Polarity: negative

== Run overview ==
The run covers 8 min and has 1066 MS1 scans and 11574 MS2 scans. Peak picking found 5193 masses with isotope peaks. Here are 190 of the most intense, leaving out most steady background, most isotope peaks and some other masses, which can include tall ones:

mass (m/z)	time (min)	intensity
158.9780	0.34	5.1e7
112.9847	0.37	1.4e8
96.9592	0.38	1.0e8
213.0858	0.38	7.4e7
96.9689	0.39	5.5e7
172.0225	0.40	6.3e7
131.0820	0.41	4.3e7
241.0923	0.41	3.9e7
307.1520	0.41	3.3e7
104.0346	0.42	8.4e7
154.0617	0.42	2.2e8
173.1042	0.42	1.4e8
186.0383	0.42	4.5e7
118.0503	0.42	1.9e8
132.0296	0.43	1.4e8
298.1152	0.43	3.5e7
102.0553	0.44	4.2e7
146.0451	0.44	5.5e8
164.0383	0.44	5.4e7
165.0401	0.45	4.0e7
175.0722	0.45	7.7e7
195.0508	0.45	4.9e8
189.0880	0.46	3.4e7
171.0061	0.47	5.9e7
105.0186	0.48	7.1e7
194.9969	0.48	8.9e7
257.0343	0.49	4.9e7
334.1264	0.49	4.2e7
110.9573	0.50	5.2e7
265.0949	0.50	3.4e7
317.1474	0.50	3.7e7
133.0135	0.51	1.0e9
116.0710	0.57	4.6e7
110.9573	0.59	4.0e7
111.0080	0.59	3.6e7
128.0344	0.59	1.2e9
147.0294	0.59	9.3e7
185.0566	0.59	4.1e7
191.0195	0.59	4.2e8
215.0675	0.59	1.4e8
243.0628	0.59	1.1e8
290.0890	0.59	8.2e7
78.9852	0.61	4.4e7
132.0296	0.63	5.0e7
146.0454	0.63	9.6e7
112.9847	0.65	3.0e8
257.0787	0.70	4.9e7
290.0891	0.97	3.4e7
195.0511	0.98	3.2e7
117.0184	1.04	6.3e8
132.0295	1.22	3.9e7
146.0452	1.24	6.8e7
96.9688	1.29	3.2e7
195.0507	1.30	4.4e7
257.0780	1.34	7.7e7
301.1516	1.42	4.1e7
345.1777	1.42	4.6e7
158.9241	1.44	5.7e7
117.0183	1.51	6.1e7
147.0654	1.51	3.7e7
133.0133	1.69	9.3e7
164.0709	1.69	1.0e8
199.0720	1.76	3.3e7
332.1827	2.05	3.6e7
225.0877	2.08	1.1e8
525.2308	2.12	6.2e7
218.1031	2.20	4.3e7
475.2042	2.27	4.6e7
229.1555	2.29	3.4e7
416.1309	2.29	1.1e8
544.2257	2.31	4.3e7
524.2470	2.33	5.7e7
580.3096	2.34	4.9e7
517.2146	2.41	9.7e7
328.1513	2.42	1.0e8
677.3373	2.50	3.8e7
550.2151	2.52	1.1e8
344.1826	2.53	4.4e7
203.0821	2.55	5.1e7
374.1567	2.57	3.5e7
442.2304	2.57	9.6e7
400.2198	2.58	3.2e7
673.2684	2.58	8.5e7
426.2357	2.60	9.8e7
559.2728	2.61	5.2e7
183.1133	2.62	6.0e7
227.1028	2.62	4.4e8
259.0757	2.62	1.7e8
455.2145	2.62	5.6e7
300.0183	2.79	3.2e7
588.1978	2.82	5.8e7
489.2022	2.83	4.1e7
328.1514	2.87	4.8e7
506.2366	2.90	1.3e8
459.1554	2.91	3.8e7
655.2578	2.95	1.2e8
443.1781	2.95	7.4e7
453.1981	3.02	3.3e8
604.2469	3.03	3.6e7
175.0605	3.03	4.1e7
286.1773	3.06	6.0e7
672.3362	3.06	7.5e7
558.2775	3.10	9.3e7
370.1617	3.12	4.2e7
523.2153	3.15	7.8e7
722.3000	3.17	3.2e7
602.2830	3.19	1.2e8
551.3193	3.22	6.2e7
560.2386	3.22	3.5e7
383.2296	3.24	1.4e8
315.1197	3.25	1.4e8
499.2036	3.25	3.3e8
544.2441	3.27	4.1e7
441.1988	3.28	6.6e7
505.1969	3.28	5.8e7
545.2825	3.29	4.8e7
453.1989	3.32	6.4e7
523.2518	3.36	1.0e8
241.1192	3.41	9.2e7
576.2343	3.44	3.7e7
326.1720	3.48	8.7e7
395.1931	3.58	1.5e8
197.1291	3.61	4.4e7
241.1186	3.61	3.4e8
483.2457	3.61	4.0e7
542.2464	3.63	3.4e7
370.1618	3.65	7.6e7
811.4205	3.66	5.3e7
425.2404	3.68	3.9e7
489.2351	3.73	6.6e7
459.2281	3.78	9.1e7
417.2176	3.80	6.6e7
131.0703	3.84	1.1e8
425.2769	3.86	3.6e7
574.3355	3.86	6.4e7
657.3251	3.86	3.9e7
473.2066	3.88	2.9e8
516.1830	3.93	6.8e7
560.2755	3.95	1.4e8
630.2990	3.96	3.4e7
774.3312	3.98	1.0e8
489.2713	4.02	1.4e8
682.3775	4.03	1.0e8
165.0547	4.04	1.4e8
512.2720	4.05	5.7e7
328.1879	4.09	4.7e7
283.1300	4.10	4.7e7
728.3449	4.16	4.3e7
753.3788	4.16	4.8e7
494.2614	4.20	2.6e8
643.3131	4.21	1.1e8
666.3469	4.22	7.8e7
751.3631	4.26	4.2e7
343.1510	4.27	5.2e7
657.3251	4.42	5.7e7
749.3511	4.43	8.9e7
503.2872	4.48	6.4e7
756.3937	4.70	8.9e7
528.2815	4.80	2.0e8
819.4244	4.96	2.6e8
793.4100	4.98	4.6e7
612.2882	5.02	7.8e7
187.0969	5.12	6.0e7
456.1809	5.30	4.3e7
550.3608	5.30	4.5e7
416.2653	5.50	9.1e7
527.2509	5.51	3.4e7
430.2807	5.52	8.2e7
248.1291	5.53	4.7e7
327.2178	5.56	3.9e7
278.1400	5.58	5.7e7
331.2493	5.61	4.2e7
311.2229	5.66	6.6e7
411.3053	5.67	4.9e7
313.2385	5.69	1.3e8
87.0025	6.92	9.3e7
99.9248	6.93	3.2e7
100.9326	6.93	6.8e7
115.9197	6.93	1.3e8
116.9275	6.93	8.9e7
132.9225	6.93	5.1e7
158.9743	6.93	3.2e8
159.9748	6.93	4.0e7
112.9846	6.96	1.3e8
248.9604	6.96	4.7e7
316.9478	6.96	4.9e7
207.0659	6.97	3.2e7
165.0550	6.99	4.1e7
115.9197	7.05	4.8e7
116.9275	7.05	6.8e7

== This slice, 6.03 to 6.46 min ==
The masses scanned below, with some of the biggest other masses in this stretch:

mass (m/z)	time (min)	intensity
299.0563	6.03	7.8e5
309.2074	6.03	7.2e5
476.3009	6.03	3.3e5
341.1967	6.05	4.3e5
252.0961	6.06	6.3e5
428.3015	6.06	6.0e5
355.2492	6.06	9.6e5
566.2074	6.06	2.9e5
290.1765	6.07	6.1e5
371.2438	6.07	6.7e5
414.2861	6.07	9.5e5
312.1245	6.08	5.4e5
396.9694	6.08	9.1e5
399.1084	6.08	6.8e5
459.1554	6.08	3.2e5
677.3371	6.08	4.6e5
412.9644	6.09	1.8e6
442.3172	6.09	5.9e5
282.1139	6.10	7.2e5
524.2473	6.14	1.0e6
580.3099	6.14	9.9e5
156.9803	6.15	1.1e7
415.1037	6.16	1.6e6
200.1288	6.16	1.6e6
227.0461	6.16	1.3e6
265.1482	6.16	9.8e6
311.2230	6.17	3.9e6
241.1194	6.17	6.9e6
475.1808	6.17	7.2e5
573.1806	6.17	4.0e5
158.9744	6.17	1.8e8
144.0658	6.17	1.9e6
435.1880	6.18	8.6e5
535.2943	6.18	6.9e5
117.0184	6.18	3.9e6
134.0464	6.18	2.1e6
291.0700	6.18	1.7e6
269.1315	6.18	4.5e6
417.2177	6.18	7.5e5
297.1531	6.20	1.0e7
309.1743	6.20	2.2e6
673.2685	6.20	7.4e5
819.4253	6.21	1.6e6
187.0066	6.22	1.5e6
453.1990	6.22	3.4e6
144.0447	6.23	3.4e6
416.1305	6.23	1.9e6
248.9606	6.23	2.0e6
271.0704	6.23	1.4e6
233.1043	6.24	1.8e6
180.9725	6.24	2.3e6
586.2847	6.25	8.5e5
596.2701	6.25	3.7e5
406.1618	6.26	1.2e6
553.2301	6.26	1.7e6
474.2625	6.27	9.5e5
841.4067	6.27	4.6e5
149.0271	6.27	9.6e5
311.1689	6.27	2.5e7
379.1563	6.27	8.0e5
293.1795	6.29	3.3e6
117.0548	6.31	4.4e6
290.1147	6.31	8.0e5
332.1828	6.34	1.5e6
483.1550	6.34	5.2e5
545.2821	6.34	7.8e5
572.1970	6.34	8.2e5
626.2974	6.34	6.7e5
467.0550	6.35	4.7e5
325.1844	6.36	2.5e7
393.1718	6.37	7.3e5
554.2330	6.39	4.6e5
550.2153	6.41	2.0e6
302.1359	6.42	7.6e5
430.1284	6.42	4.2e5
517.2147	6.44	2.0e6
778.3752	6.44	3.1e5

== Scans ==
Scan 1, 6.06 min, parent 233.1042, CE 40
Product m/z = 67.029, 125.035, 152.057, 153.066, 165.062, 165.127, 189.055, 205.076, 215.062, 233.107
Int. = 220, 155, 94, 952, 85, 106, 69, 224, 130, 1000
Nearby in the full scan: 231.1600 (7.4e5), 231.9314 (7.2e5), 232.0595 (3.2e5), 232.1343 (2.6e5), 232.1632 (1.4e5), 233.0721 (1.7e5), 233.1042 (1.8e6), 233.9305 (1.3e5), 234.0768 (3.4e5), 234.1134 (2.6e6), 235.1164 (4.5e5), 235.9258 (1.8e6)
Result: [M-H]- of C11H14N4O2. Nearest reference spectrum Cyclo(his-pro), O=C1NC(Cc2cnc[nH]2)C(=O)N2CCCC12; the fit is partial, so an isomer is as likely. Compound class: Organic acids and derivatives / Carboxylic acids and derivatives.
Peak formulas, by exact mass:
- 67.029 = C3H3N2-
- 125.035 = C5H5N2O2-
- 153.066 = C7H9N2O2- (C4H4N2 lost)

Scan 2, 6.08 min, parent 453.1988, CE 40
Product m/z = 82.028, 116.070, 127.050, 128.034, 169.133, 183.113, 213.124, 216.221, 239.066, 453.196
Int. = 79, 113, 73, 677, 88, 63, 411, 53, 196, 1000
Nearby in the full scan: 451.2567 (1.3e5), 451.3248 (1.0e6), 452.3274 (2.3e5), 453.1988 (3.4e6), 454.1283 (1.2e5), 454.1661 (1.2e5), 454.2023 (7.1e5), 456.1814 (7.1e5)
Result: Reads as magnesium adduct ion (MgC18H36NO8Cl-). Estimated probability 0.52.

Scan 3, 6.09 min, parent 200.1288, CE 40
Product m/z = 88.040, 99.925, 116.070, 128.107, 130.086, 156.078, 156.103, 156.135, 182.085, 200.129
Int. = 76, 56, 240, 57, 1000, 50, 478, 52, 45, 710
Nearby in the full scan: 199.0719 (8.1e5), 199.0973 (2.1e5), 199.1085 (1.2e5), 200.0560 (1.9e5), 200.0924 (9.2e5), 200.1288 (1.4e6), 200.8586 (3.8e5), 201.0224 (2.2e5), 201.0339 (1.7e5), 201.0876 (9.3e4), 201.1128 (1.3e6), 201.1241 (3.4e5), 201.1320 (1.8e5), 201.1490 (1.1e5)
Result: C10H18NO3-; most likely C10H19NO3 as [M-H]-. No structure assigned. Estimated probability 0.99.
Peak formulas, by exact mass:
- 88.040 = C3H6NO2-
- 116.070 = C5H10NO2- (C5H8O lost)
- 128.107 = C7H14NO- (C3H4O2 lost)
- 130.086 = C6H12NO2- (C4H6O lost)
- 200.129 = precursor
Possible structures for C10H19NO3 [M-H]- (probability):
- C4:0 N-Acyl Leucine, CCCC(=O)NC(CC(C)C)C(=O)O, p=20%
- N-butyryl-isoleucine, CCCC(=O)NC(C(=O)O)C(C)CC, p=4%
- something else, p=76%

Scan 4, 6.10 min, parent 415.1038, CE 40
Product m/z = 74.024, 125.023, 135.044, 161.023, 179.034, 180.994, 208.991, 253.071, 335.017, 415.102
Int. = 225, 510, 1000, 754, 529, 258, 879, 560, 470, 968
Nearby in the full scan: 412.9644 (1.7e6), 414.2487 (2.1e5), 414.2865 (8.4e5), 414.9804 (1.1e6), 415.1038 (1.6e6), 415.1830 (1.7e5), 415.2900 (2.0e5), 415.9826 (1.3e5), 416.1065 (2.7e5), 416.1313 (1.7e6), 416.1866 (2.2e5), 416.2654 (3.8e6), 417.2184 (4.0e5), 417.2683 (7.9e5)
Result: Best ion formula, uncertain: C21H19O9-. Estimated probability 0.79.
Peak formulas, by exact mass:
- 125.023 = C6H5O3-
- 135.044 = C8H7O2-
- 161.023 = C9H5O3-
- 179.034 = C9H7O4-
- 208.991 = C5H5O9-
- 253.071 = C12H13O6-
- 415.102 = precursor

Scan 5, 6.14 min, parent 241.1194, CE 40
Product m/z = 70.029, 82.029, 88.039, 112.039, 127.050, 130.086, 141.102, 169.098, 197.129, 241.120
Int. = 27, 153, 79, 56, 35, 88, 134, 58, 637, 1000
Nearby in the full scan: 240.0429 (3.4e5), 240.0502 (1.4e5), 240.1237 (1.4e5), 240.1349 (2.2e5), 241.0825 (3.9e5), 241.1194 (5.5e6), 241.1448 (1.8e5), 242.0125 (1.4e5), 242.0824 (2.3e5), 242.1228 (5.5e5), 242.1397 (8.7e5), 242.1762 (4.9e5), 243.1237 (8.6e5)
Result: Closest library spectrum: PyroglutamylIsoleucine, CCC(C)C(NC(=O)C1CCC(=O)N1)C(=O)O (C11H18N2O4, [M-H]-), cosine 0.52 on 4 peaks; too weak to name it. Ranked ion formulas (unconfirmed): C11H17N2O4-, score 0.65. If right, neutral C11H18N2O4, [M-H]-. Under C11H17N2O4-: peaks explained: 197.129 C10H17N2O2-, 169.098 C8H13N2O2-, 141.102 C7H13N2O-, 130.086 C6H12NO2-, 127.050 C5H7N2O2-, 112.039 C5H6NO2-, 88.039 C3H6NO2-, 82.029 C4H4NO-, 70.029 C3H4NO-. Mass differences fit CO2 to 197.129.

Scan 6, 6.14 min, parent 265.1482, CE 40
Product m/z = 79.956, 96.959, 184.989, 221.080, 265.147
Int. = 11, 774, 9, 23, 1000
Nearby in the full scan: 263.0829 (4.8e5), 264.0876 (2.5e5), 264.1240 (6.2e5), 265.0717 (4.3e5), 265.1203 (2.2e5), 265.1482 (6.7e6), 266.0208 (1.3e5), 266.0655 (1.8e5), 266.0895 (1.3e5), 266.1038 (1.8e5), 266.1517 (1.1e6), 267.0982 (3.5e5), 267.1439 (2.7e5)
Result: [M-H]- of C12H26O4S; probably Dodecyl sulfate, CCCCCCCCCCCCOS(=O)(=O)O or a near isomer. Estimated probability 0.78. Likely class: Organic sulfuric acids and derivatives.
Peak formulas, by exact mass:
- 96.959 = HO4S-
- 265.147 = precursor

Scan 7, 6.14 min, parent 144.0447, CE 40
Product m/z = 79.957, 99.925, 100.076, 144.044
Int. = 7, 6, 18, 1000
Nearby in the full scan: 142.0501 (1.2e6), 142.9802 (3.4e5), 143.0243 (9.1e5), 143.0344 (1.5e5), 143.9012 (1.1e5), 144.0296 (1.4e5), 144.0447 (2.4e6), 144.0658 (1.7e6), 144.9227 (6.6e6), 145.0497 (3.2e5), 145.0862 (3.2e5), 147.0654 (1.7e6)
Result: Best ion formula, uncertain: C9H6NO-. This scan alone may not settle the call.

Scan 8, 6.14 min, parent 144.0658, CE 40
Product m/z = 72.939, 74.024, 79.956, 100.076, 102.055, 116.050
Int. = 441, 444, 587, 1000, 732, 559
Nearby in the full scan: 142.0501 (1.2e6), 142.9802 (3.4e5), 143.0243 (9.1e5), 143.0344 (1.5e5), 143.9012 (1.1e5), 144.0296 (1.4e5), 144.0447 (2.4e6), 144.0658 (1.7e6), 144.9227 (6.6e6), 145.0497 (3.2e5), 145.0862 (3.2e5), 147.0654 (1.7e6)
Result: C6H10NO3-; most likely C6H11NO3 as [M-H]-. No structure assigned. Estimated probability 0.72. The spectrum may be mixed.
Peak formulas, by exact mass:
- 74.024 = C2H4NO2- (C4H6O lost)
- 100.076 = C5H10NO- (CO2 lost)
- 102.055 = C4H8NO2- (C2H2O lost)
Possible structures for C6H11NO3 [M-H]- (probability):
- 4-acetamidobutanoate, CC(=O)NCCCC(=O)O, p=38%
- 2-acetamidobutanoic acid, CCC(NC(C)=O)C(=O)O, p=16%
- something else, p=46%

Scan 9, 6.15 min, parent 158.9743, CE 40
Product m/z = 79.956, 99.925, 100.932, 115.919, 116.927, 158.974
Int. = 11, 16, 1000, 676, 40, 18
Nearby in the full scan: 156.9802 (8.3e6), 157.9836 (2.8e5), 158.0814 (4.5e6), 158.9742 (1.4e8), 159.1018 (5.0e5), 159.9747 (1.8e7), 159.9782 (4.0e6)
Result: Likely inorganic or metal-containing ion. Estimated probability 0.80.

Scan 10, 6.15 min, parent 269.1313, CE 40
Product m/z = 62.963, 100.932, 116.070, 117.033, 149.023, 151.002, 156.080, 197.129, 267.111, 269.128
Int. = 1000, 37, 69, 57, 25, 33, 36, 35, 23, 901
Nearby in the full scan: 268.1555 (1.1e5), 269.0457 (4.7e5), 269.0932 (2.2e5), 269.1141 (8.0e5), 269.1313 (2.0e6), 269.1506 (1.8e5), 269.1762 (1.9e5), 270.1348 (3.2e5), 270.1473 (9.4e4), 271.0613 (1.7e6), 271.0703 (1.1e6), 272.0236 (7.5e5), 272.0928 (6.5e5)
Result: Best ion formula, uncertain: C14H22O3P-. Estimated probability 0.78. The spectrum may be mixed.

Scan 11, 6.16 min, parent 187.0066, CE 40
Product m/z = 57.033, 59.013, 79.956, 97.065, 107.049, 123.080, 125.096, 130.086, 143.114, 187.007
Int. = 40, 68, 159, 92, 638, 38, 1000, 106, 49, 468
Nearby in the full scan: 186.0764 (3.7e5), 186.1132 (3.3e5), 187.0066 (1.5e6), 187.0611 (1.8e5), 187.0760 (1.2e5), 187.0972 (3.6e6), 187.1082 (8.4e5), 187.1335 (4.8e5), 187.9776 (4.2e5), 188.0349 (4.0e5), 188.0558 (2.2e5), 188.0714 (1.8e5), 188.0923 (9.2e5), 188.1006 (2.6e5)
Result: C7H7O4S-; most likely C7H8O4S as [M-H]-. No structure assigned. The spectrum may be mixed.

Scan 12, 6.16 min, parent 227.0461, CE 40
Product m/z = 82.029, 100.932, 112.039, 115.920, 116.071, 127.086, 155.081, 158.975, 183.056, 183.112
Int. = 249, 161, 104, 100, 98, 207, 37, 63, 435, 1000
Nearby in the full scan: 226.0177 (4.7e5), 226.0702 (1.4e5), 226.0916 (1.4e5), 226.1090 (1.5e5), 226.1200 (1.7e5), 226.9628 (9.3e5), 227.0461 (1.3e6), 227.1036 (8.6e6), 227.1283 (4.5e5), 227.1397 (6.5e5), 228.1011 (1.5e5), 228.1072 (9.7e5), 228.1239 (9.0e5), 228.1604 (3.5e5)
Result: C12H7N2O3-; most likely C12H8N2O3 as [M-H]-. No structure assigned. The spectrum may be mixed.

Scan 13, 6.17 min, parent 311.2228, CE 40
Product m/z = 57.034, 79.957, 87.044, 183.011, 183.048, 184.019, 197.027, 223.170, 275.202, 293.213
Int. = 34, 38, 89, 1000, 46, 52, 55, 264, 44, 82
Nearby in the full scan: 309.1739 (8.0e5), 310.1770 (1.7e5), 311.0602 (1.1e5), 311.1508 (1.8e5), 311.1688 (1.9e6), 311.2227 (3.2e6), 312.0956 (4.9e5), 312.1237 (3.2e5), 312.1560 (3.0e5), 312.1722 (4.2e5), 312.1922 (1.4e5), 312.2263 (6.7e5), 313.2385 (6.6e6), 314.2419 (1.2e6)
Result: Composition C18H31O4-; not identified further.

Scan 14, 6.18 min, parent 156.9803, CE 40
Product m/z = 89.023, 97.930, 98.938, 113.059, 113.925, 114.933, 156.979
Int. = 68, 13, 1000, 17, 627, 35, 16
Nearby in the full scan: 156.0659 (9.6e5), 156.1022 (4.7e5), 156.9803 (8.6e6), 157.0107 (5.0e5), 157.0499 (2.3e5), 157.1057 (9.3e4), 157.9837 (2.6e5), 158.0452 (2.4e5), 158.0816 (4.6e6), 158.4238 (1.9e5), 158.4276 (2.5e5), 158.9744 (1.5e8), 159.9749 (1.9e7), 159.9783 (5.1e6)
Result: Likely inorganic or metal-containing ion. Estimated probability 0.80.

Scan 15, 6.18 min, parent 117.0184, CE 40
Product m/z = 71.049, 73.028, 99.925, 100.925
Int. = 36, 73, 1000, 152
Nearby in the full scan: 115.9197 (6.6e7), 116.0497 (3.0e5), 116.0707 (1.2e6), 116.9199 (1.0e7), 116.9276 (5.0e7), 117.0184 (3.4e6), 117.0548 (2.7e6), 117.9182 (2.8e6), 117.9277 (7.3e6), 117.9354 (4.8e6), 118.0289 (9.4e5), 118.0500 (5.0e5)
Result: Composition C4H5O4-; not identified further. The spectrum may be mixed.

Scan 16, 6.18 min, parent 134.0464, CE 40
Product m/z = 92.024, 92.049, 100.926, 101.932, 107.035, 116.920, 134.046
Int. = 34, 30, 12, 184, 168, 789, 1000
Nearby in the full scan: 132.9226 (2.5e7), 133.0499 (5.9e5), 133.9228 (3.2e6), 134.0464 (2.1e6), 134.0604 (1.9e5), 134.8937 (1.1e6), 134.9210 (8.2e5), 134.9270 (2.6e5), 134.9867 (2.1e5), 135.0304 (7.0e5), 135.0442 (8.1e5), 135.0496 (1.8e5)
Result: Composition C5H4N5-; not identified further. The spectrum may be mixed.

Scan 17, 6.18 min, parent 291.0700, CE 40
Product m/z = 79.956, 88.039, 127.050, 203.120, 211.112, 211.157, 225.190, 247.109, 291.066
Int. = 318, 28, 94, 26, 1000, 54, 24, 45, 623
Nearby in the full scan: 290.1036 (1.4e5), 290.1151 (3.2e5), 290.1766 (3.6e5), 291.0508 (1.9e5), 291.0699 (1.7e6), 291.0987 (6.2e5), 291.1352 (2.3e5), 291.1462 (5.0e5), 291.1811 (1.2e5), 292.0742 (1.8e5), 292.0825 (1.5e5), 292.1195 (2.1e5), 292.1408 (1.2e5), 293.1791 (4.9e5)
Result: Best ion formula, uncertain: C15H15O4S-. Estimated probability 0.52.
Peak formulas, by exact mass:
- 211.112 = C15H15O- (SO3 lost)
- 291.066 = precursor

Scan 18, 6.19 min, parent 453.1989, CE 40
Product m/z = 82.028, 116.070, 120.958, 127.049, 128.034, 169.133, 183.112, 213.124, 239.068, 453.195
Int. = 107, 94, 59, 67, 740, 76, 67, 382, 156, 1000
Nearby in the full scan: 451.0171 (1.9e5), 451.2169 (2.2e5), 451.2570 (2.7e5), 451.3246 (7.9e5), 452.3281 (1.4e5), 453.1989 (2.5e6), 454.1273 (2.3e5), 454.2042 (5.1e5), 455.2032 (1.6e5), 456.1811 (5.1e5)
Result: Reads as magnesium adduct ion (MgC18H36NO8Cl-). Estimated probability 0.52.

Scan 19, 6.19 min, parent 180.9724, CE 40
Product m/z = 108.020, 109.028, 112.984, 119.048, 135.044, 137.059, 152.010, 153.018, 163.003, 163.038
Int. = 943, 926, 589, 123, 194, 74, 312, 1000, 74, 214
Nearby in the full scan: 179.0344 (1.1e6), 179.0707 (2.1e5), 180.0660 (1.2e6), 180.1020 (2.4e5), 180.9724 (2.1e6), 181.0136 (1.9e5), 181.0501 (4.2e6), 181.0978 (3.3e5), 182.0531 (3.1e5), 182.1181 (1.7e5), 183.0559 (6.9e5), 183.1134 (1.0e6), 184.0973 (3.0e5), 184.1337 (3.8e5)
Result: No annotation. The spectrum may be mixed.

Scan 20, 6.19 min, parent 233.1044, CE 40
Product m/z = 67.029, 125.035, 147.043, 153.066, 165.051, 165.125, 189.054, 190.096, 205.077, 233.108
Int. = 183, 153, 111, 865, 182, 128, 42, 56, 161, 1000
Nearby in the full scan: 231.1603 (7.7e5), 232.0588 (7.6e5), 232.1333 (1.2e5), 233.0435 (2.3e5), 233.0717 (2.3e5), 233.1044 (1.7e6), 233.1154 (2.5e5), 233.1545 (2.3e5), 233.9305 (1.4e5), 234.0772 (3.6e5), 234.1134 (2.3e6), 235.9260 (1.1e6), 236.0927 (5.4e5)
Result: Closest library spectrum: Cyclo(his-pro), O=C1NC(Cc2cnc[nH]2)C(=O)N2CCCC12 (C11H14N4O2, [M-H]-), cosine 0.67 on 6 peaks; too weak to name it. Ranked ion formulas (unconfirmed): C11H13N4O2-, score 0.89. Under C11H13N4O2-: fragment formulas: 190.096 C10H12N3O-, 153.066 C7H9N2O2-, 147.043 C9H7O2-, 125.035 C5H5N2O2-, 67.029 C3H3N2-.

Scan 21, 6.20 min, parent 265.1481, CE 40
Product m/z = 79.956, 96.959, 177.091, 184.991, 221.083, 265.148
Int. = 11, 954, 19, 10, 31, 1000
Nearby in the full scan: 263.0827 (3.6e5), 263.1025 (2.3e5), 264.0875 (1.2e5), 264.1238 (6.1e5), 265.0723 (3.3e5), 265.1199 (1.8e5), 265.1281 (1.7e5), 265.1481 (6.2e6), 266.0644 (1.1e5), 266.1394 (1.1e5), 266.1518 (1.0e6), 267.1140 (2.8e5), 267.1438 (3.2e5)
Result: [M-H]- of C12H26O4S; probably Dodecyl sulfate, CCCCCCCCCCCCOS(=O)(=O)O or a near isomer. Estimated probability 0.78. Likely class: Organic sulfuric acids and derivatives.
Peak formulas, by exact mass:
- 96.959 = HO4S-
- 265.148 = precursor

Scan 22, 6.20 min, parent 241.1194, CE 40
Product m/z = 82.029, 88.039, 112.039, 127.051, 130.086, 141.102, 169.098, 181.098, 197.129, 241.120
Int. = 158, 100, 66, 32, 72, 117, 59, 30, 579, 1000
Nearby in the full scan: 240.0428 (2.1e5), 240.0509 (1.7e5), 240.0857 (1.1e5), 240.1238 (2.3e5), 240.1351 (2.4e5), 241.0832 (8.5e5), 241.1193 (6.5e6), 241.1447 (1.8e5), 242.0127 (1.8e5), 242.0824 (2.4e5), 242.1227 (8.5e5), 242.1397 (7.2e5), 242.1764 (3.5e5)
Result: Ranked ion formulas (unconfirmed): C11H17N2O4-, score 0.67. If right, neutral C11H18N2O4, [M-H]-. Under C11H17N2O4-: fragment formulas: 197.129 C10H17N2O2-, 181.098 C9H13N2O2-, 169.098 C8H13N2O2-, 141.102 C7H13N2O-, 130.086 C6H12NO2-, 127.051 C5H7N2O2-, 112.039 C5H6NO2-, 88.039 C3H6NO2-, 82.029 C4H4NO-. Mass differences fit CO2 to 197.129.

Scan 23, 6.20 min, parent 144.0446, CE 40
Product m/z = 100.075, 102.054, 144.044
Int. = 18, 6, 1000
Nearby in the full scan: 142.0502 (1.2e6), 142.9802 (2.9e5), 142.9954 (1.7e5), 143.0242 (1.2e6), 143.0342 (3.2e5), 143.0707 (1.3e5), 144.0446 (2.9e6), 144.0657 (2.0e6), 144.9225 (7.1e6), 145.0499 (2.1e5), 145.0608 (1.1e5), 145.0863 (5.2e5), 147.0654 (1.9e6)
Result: C9H6NO-; most likely C9H7NO as [M-H]-. No structure assigned.

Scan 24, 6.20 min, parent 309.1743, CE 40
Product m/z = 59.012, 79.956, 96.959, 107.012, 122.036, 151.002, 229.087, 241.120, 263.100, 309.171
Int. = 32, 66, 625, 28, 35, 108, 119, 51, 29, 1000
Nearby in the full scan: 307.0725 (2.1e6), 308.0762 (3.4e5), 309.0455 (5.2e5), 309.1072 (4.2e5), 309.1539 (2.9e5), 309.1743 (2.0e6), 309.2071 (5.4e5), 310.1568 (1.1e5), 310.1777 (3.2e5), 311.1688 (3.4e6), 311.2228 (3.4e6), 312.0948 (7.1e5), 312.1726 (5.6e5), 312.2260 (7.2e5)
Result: [M-H]- of C14H30O5S; probably C12-ae1s (tentative), CCCCCCCCCCCCOCCOS(=O)(=O)O or a near isomer. Estimated probability 0.76. Likely class: Organic sulfuric acids and derivatives.
Peak formulas, by exact mass:
- 59.012 = C2H3O2-
- 96.959 = HO4S-
- 229.087 = C11H17O3S-
- 309.171 = precursor

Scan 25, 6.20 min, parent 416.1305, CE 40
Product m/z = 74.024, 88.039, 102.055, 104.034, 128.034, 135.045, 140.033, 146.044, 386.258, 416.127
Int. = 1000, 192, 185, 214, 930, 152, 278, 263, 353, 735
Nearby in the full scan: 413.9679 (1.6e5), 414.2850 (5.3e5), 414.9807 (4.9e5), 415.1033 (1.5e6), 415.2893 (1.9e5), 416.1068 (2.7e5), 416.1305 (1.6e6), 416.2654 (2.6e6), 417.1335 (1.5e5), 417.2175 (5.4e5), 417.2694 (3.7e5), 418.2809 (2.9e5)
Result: C16H22N3O10-; most likely C16H23N3O10 as [M-H]-. No structure assigned. This scan alone may not settle the call. Estimated probability 0.79. The spectrum may be mixed.
Peak formulas, by exact mass:
- 74.024 = C2H4NO2-
- 88.039 = C3H6NO2-
- 102.055 = C4H8NO2-
- 104.034 = C3H6NO3-
- 128.034 = C5H6NO3-
- 135.045 = C8H7O2-
- 140.033 = C6H6NO3-
- 146.044 = C5H8NO4-
- 416.127 = precursor

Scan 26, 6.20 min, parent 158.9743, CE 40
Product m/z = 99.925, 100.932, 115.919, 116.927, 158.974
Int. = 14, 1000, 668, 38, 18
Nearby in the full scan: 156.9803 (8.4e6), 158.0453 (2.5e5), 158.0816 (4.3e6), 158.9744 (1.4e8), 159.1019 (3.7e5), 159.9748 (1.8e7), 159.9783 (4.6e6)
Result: Likely inorganic or metal-containing ion. Estimated probability 0.80.

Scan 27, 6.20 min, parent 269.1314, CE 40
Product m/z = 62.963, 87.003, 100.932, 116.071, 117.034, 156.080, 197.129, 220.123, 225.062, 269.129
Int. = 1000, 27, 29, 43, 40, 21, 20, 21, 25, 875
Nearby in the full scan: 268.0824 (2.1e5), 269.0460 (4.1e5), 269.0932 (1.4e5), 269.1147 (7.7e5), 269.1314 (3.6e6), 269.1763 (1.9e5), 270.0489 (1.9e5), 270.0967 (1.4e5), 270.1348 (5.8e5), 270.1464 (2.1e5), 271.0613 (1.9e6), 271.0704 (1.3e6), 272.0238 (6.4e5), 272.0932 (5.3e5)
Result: Best ion formula, uncertain: C14H22O3P-. Estimated probability 0.78.

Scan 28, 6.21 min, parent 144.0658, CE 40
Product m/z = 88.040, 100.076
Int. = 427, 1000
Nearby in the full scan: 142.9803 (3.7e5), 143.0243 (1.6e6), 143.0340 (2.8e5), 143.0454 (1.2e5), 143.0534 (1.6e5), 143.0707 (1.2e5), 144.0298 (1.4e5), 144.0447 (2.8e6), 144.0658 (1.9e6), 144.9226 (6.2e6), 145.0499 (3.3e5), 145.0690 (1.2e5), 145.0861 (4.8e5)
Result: C6H10NO3-; most likely C6H11NO3 as [M-H]-. No structure assigned. This scan alone may not settle the call. Estimated probability 0.89. The spectrum may be mixed.
Peak formulas, by exact mass:
- 88.040 = C3H6NO2- (C3H4O lost)
- 100.076 = C5H10NO- (CO2 lost)
Possible structures for C6H11NO3 [M-H]- (probability):
- 4-acetamidobutanoate, CC(=O)NCCCC(=O)O, p=43%
- 2-acetamidobutanoic acid, CCC(NC(C)=O)C(=O)O, p=13%
- N-acetyl-2-methylalanine, CC(=O)NC(C)(C)C(=O)O, p=3%
- something else, p=41%

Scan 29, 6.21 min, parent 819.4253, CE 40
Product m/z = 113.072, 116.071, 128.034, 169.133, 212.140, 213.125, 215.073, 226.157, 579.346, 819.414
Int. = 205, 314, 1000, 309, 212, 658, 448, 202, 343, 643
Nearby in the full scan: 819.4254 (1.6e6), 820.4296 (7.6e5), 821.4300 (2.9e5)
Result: C38H59N8O12-; most likely C38H60N8O12 as [M-H]-. No structure assigned. Estimated probability 0.74. Likely class: Polypeptides.
Peak formulas, by exact mass:
- 113.072 = C5H9N2O-
- 116.071 = C5H10NO2-
- 128.034 = C5H6NO3-
- 169.133 = C9H17N2O-
- 226.157 = C16H20N-
- 819.414 = precursor

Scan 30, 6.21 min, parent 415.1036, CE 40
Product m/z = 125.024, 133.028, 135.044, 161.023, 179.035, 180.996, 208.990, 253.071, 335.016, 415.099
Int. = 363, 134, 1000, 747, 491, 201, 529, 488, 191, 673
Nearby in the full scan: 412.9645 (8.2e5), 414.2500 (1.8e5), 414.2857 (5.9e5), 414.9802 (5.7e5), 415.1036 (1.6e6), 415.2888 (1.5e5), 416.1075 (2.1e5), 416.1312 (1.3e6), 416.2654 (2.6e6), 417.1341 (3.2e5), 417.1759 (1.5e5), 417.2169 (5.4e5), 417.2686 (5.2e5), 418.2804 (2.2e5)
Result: [M-H]- of C21H20O9; a weak lead is O=C(C=Cc1ccc(O)c(O)c1)OCC(O)COC(=O)C=Cc1ccc(O)c(O)c1 or something close to it. Estimated probability 0.51.
Peak formulas, by exact mass:
- 125.024 = C6H5O3-
- 133.028 = C8H5O2-
- 135.044 = C8H7O2-
- 161.023 = C9H5O3-
- 179.035 = C9H7O4-
- 253.071 = C12H13O6-
- 415.099 = precursor
Possible structures for C21H20O9 [M-H]- (probability):
- O=C(C=Cc1ccc(O)c(O)c1)OCC(O)COC(=O)C=Cc1ccc(O)c(O)c1, p=16%
- O=C(C=Cc1ccc(O)c(O)c1)OCC(CO)OC(=O)C=Cc1ccc(O)c(O)c1, p=14%
- something else, p=70%

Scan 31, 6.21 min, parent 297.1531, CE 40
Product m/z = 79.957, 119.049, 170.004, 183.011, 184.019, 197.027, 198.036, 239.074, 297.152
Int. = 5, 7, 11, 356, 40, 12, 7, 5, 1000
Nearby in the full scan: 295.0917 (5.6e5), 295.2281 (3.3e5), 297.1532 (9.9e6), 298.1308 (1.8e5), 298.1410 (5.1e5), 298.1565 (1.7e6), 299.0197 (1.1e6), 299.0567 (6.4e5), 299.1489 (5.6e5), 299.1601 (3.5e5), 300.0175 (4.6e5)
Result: C16H25O3S-; most likely C16H26O3S as [M-H]-. No structure assigned. Estimated probability 1.00. Likely class: Benzene and substituted derivatives.
Peak formulas, by exact mass:
- 183.011 = C8H7O3S-
- 297.152 = precursor
Possible structures for C16H26O3S [M-H]- (probability):
- 4-decan-3-ylbenzenesulfonic acid, CCCCCCCC(CC)c1ccc(S(=O)(=O)O)cc1, p=19%
- 4-decan-2-ylbenzenesulfonic acid, CCCCCCCCC(C)c1ccc(S(=O)(=O)O)cc1, p=7%
- 4-decylbenzenesulfonic acid, CCCCCCCCCCc1ccc(S(=O)(=O)O)cc1, p=5%
- 4-decan-5-ylbenzenesulfonic acid, CCCCCC(CCCC)c1ccc(S(=O)(=O)O)cc1, p=4%
- C10-LAS, CCCCCCC(CCC)c1ccc(S(=O)(=O)O)cc1, p=4%
- something else, p=61%

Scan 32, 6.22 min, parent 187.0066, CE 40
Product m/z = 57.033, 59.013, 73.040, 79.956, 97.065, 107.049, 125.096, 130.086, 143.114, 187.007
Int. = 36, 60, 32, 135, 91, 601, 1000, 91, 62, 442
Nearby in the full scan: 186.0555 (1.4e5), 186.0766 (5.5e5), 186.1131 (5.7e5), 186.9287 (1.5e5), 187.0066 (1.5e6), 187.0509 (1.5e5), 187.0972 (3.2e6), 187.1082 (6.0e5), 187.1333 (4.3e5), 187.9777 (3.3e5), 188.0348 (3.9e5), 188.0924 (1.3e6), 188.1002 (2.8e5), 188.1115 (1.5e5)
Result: C7H7O4S-; most likely C7H8O4S as [M-H]-. No structure assigned. The spectrum may be mixed.

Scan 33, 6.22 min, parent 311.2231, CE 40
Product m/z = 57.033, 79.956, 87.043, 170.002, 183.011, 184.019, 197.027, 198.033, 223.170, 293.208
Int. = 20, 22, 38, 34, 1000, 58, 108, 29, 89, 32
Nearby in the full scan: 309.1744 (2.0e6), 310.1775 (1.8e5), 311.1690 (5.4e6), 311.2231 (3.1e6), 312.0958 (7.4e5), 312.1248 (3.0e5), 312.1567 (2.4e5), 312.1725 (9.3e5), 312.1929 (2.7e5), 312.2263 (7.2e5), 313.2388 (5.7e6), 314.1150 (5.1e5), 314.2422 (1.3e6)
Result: Composition C18H31O4-; not identified further. The spectrum may be mixed.

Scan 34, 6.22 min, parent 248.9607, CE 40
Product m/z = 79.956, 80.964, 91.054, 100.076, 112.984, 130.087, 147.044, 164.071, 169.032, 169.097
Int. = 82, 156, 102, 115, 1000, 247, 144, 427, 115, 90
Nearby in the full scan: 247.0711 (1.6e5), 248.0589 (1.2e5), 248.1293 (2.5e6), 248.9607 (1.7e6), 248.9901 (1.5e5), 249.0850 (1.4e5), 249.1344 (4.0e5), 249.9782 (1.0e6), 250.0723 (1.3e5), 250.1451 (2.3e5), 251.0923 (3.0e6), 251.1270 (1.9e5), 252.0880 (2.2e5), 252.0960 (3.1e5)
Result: No annotation.

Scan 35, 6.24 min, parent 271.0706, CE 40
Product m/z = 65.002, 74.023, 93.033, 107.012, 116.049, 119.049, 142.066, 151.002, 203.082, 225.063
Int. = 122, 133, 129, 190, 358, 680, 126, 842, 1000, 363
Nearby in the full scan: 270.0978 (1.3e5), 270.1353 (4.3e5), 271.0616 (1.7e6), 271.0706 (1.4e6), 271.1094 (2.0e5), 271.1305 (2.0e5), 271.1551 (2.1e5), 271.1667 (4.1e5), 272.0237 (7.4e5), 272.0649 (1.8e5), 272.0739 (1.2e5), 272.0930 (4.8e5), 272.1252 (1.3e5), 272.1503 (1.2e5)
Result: Ranked ion formulas (unconfirmed): C14H11N2O4-, score 0.41. Mass differences fit CH2O2 to 225.063. By mass alone: 142.066 C10H8N-, 116.049 C8H6N-, 74.023 C2H4NO2-. The spectrum may be mixed.

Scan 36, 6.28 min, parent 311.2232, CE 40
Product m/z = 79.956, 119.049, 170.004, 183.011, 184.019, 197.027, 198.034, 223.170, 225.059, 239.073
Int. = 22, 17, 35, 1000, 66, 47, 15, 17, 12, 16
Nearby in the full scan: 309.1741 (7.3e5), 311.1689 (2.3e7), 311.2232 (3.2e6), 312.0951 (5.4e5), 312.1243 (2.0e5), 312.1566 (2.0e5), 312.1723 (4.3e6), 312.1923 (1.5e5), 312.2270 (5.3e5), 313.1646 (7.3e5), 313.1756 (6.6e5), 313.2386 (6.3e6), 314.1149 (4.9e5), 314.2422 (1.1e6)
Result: Composition C18H31O4-; not identified further. The spectrum may be mixed.

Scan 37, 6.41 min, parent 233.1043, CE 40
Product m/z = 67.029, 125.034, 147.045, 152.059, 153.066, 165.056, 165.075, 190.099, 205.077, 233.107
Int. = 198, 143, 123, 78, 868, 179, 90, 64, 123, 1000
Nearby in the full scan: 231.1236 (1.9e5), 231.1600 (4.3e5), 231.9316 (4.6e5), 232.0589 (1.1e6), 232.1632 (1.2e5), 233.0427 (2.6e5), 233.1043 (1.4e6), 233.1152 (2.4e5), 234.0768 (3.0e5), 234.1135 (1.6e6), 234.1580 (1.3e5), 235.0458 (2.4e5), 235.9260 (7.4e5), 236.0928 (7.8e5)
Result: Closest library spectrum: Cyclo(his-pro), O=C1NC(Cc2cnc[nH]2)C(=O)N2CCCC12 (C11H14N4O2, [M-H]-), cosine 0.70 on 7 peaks; too weak to name it. Ranked ion formulas (unconfirmed): C11H13N4O2-, score 0.33. By mass alone: 67.029 C3H3N2-.

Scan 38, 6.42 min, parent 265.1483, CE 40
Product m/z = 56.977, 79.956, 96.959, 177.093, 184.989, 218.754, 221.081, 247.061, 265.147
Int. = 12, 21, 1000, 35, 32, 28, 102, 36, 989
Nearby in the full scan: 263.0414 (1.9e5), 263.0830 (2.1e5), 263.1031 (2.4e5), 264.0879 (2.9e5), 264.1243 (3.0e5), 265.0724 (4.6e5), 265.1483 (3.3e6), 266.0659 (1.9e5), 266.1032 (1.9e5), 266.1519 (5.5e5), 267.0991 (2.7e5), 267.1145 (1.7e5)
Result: [M-H]- of C12H26O4S; a weak lead is Dodecyl sulfate, CCCCCCCCCCCCOS(=O)(=O)O or something close to it. Estimated probability 0.52. Likely class: Organic sulfuric acids and derivatives.
Peak formulas, by exact mass:
- 96.959 = HO4S-
- 265.147 = precursor

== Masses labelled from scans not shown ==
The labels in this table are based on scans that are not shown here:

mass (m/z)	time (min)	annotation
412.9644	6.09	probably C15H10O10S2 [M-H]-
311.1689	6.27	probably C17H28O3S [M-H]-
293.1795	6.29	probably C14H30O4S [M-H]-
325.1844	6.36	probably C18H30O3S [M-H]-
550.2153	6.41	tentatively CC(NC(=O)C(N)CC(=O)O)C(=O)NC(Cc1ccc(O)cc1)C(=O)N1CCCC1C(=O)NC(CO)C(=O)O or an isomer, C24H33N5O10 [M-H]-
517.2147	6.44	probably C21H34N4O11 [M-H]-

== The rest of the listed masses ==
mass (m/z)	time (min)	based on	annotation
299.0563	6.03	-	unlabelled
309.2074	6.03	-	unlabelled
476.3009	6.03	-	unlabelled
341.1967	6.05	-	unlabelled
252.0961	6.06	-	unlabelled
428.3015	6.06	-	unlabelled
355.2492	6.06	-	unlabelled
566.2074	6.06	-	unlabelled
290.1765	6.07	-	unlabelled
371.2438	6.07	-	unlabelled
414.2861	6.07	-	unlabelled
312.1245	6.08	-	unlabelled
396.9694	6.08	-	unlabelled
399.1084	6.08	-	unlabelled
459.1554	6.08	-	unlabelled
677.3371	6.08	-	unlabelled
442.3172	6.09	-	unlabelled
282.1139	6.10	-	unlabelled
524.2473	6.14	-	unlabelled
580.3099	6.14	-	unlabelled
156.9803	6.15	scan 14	probably an inorganic or metal-containing ion
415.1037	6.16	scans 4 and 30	tentatively O=C(C=Cc1ccc(O)c(O)c1)OCC(O)COC(=O)C=Cc1ccc(O)c(O)c1 or an isomer, C21H20O9 [M-H]-
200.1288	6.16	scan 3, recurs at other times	probably C10H19NO3 [M-H]- (perhaps background, or a peak's tail)
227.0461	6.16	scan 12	probably C12H8N2O3 [M-H]- (the spectrum may be mixed)
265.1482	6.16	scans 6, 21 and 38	likely Dodecyl sulfate or an isomer, C12H26O4S [M-H]-, usually a lab contaminant
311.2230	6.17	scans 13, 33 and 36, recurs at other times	probably C18H31O4- (perhaps background, or a peak's tail)
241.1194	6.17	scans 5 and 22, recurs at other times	unlabelled (perhaps background, or a peak's tail)
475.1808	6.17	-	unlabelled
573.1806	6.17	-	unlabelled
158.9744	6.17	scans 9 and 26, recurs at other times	probably an inorganic or metal-containing ion (perhaps background, or a peak's tail)
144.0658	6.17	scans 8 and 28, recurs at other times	probably C6H11NO3 [M-H]- (the spectrum may be mixed) (perhaps background, or a peak's tail)
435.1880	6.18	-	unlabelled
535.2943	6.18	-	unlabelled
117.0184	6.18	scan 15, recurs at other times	probably C4H5O4- (the spectrum may be mixed) (perhaps background, or a peak's tail)
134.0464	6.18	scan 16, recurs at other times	probably C5H4N5- (the spectrum may be mixed) (perhaps background, or a peak's tail)
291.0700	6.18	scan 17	tentatively C15H15O4S-
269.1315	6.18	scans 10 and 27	tentatively C14H22O3P- (the spectrum may be mixed)
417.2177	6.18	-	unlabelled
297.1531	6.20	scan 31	probably C16H26O3S [M-H]-
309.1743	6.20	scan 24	likely C12-ae1s (tentative) or an isomer, C14H30O5S [M-H]-, usually a lab contaminant
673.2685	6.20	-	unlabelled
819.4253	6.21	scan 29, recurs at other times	probably C38H60N8O12 [M-H]- (perhaps background, or a peak's tail)
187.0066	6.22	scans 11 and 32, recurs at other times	probably C7H8O4S [M-H]- (the spectrum may be mixed) (perhaps background, or a peak's tail)
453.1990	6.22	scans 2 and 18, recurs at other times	probably a magnesium adduct ion (perhaps background, or a peak's tail)
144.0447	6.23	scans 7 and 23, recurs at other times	probably C9H7NO [M-H]- (perhaps background, or a peak's tail)
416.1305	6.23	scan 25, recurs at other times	probably C16H23N3O10 [M-H]- (the spectrum may be mixed) (perhaps background, or a peak's tail)
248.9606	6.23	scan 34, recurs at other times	unlabelled (perhaps background, or a peak's tail)
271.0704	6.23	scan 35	unlabelled
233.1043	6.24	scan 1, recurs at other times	tentatively Cyclo(his-pro) or an isomer, C11H14N4O2 [M-H]- (perhaps background, or a peak's tail)
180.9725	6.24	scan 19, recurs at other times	unlabelled (perhaps background, or a peak's tail)
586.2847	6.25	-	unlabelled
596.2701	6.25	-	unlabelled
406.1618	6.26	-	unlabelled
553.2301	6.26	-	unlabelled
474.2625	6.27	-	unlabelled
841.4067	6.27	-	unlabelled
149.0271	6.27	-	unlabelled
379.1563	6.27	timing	probably [M-H+HCOONa]- of the molecule that gives 311.1689 (C17H28O3S)
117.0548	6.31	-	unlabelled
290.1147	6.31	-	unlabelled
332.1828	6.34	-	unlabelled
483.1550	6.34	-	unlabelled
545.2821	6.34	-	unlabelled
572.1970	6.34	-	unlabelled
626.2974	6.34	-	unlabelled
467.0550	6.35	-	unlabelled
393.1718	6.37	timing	probably [M-H+HCOONa]- of the molecule that gives 325.1844 (C18H30O3S)
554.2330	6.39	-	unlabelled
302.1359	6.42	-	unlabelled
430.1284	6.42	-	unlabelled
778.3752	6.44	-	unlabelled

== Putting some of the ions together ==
- At 6.27 min, 2 masses probably come from one molecule, C17H28O3S: 311.1689 [M-H]- and 379.1563 [M-H+HCOONa]-.
- At 6.36 min, 2 masses probably come from one molecule, C18H30O3S: 325.1844 [M-H]- and 393.1718 [M-H+HCOONa]-.